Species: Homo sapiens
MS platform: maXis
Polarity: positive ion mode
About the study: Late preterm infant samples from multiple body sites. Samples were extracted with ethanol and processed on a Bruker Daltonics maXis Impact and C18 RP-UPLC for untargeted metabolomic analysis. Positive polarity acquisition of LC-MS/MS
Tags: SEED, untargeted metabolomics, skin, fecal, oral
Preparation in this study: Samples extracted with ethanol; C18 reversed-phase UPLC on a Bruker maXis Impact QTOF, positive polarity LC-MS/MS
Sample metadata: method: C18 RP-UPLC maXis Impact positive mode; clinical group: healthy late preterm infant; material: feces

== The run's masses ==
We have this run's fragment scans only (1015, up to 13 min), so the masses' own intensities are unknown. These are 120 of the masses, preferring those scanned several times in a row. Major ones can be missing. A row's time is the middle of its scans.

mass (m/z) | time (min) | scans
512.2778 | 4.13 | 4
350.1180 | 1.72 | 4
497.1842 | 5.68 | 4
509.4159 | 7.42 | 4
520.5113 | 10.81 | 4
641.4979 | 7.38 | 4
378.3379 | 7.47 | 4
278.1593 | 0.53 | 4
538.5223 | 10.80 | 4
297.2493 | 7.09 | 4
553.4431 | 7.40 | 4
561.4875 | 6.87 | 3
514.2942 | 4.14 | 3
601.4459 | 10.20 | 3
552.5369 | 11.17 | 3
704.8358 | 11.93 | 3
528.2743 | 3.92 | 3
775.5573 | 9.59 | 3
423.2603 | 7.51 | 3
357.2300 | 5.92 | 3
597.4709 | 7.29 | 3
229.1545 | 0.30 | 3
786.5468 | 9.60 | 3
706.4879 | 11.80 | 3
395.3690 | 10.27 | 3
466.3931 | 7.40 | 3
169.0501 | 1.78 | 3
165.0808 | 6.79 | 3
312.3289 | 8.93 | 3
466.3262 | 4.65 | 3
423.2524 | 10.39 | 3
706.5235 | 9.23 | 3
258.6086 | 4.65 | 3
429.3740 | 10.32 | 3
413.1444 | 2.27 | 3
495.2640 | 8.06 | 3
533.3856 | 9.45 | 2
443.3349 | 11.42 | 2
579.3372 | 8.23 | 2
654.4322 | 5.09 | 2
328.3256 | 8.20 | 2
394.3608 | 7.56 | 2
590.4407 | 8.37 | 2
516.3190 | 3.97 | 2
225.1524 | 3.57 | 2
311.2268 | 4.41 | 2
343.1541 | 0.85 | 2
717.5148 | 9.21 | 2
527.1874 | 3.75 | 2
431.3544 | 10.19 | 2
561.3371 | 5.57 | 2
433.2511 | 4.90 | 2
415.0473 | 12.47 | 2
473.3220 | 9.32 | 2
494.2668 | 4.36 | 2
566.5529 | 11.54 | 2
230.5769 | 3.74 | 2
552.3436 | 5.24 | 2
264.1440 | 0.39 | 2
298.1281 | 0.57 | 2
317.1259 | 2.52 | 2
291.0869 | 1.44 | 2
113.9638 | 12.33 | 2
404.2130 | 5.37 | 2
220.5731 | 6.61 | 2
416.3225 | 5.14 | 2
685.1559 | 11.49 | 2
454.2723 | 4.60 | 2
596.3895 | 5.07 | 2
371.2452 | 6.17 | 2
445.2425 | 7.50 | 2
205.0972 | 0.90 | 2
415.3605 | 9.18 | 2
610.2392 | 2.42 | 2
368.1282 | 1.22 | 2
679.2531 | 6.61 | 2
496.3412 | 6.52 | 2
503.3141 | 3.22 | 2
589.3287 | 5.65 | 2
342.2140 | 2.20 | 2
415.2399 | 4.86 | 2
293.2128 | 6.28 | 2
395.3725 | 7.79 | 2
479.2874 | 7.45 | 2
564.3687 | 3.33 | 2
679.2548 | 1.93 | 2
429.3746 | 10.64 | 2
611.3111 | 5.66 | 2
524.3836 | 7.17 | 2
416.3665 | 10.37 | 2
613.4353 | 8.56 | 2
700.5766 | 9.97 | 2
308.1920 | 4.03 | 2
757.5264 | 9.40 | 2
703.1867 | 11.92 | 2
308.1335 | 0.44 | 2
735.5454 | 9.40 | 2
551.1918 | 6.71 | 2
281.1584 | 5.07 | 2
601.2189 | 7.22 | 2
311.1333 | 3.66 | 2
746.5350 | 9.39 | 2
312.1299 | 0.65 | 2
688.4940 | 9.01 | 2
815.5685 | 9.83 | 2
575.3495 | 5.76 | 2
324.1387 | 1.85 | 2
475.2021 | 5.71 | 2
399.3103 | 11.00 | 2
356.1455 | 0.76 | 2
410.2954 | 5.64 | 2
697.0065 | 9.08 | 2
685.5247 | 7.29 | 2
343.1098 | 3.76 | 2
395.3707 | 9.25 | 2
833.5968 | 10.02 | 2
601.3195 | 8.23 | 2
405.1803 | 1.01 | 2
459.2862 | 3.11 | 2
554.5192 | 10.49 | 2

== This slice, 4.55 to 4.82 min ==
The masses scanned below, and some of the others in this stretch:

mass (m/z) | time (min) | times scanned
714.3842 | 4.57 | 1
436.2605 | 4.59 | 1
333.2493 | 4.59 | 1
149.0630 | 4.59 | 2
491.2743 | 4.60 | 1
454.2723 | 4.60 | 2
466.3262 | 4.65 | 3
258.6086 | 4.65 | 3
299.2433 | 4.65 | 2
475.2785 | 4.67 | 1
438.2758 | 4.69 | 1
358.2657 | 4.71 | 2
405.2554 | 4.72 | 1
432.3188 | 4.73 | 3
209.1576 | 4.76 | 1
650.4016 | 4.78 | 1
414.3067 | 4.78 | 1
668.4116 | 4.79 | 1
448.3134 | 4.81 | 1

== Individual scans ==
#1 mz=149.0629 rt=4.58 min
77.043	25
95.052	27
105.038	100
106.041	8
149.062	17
Formula candidates: C6H13O2S+ 0.32.

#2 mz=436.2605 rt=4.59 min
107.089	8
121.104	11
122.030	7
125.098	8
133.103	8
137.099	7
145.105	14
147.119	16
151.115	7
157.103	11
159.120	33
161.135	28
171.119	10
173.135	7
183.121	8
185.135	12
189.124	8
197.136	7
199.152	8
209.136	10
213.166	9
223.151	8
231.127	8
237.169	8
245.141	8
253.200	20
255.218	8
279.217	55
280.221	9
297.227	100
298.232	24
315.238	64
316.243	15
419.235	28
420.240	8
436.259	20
Losses from the precursor: NH3 to 419.235. Best ion formula, uncertain: C20H38NO9+. This scan alone may not settle the call.

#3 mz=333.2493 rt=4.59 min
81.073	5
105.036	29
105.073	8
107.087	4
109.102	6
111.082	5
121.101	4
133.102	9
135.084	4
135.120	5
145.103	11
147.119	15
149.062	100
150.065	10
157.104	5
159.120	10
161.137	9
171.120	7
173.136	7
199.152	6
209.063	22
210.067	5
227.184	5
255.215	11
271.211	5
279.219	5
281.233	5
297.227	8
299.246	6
Fragments with one fitting formula: 109.102 C8H13+. Formula candidates: C18H37O3S+ 0.31.

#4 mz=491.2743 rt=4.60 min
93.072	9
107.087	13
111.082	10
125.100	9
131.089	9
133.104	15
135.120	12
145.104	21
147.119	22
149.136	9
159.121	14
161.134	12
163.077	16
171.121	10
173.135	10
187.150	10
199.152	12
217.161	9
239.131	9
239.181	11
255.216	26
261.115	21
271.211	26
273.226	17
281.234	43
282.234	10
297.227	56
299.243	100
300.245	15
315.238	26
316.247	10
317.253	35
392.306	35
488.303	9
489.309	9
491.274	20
Losses from the precursor: C6H8O6 to 315.238. Fragments with one fitting formula: 107.087 C8H11+.

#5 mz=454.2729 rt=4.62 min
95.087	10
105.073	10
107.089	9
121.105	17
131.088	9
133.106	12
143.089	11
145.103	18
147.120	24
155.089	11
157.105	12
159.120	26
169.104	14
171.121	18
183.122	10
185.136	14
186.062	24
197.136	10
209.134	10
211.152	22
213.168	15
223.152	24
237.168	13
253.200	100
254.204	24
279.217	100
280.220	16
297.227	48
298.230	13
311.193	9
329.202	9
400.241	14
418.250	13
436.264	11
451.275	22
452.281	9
Losses from the precursor: H2O to 436.264, 2 H2O to 418.250, 3 H2O to 400.241. Fragments with one fitting formula: 95.087 C7H11+. Formula candidates: C23H40N3O4S+ 0.15.

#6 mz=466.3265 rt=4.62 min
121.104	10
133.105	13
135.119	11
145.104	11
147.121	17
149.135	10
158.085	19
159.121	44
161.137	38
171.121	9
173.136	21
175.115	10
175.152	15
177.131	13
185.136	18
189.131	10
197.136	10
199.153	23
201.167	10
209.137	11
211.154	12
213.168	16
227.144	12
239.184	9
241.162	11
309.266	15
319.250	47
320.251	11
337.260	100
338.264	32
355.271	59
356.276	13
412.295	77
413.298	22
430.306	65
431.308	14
Losses from the precursor: 2 H2O to 430.306, 3 H2O to 412.295. Best ion formula, uncertain: C23H49NO6P+. The call may need more than this one scan.

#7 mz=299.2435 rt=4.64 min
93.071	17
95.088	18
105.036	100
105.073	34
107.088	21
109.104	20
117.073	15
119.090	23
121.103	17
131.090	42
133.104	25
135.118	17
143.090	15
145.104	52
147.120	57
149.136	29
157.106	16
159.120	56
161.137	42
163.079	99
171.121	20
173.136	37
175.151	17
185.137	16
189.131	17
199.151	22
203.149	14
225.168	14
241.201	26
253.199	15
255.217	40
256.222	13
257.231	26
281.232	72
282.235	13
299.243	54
Losses from the precursor: H2O to 281.232, C2H2O to 257.231. Fragments with one fitting formula: 93.071 C7H9+.

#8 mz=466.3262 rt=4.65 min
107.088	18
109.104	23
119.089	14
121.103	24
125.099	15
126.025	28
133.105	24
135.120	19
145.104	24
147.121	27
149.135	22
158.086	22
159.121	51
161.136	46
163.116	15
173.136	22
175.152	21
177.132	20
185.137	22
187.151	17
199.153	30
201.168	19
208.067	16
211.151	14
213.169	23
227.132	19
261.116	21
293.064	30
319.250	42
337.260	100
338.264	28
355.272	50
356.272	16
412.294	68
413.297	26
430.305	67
Losses from the precursor: 2 H2O to 430.305, 3 H2O to 412.294. Fragments with one fitting formula: 121.103 C9H13+.

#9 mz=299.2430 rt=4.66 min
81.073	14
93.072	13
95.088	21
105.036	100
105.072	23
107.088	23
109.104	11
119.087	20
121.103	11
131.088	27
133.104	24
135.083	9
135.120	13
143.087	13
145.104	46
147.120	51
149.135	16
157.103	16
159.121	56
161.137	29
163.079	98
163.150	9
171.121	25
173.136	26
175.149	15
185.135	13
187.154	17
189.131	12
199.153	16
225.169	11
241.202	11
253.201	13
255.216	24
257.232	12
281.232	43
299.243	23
Losses from the precursor: H2O to 281.232, C2H2O to 257.232, C2H6O to 253.201.

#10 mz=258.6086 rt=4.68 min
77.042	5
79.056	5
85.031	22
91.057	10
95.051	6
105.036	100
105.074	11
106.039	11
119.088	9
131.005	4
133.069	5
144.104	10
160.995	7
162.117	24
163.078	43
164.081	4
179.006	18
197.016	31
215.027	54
Unassigned.

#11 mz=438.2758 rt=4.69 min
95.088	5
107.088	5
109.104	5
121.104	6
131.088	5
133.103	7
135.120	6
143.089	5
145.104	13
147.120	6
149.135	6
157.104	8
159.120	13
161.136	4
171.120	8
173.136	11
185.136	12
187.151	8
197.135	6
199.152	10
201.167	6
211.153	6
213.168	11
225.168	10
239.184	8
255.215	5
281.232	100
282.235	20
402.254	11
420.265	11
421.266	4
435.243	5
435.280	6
Losses from the precursor: H2O to 420.265, 2 H2O to 402.254.

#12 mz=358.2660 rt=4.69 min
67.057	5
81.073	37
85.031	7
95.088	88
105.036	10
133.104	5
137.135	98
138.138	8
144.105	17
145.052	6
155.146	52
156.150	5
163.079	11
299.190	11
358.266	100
Losses from the precursor: C3H9N to 299.190. Fragments with one fitting formula: 85.031 C4H5O2+.

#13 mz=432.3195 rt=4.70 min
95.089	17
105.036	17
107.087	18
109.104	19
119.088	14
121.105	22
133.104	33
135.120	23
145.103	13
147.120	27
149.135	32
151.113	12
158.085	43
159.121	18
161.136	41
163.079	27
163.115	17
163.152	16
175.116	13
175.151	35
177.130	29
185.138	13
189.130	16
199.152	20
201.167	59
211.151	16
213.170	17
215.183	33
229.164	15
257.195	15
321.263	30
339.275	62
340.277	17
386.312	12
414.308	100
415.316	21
Losses from the precursor: H2O to 414.308, CH2O2 to 386.312. Fragments with one fitting formula: 107.087 C8H11+.

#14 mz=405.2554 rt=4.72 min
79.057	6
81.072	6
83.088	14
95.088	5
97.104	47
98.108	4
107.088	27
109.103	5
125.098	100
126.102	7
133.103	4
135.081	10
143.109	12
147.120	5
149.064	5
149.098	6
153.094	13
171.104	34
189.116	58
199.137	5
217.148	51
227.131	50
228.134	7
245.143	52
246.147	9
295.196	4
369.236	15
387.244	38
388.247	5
Losses from the precursor: H2O to 387.244, 2 H2O to 369.236. Assigned ions: 387.244 C20H35O7+, 227.131 C12H19O4+, 171.104 C9H15O3+, 143.109 C8H15O2+, 135.081 C9H11O+, 125.098 C8H13O+. Best ion formula, uncertain: C20H37O8+.

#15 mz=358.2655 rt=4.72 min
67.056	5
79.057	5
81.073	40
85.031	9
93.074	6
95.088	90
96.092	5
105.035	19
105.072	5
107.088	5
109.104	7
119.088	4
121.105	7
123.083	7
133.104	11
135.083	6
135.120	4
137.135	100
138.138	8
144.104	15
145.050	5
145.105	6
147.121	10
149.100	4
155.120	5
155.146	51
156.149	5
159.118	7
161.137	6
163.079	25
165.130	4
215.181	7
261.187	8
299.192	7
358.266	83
Fragments with one fitting formula: 85.031 C4H5O2+, 67.056 C5H7+.

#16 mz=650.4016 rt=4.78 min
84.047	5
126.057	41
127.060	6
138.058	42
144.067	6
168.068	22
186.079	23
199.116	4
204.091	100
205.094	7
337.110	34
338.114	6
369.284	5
Assigned product ions: 337.110 C20H17O5+, 168.068 C8H10NO3+, 126.057 C6H8NO2+. Best ion formula, uncertain: C35H56NO10+. Some main peaks are unassigned, so the spectrum may be mixed.

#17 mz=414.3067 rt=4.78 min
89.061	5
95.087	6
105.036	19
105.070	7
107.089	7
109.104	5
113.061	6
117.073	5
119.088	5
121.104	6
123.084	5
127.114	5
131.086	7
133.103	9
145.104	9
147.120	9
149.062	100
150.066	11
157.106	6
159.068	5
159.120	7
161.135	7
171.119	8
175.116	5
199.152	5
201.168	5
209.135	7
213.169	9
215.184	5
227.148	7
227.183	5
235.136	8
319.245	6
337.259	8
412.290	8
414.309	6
Ion formula C26H40NO3+; adduct and structure open. This scan alone may not settle the call. Some main peaks are unassigned, so the spectrum may be mixed.

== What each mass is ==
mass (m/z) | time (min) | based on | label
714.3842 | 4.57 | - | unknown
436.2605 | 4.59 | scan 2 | tentatively C20H38NO9+
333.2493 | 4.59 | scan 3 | unknown
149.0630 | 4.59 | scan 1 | unknown
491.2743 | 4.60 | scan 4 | unknown
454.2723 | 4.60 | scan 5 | unknown
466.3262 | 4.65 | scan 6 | tentatively C23H49NO6P+
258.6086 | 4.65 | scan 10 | unknown
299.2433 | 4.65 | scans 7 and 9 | unknown
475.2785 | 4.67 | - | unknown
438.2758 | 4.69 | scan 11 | unknown
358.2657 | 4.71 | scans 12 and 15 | unknown
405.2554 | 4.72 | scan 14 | tentatively C20H37O8+
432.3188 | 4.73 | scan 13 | unknown
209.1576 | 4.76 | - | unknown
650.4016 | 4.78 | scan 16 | tentatively C35H56NO10+ (the spectrum may be mixed)
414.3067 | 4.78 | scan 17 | probably C26H40NO3+ (the spectrum may be mixed)
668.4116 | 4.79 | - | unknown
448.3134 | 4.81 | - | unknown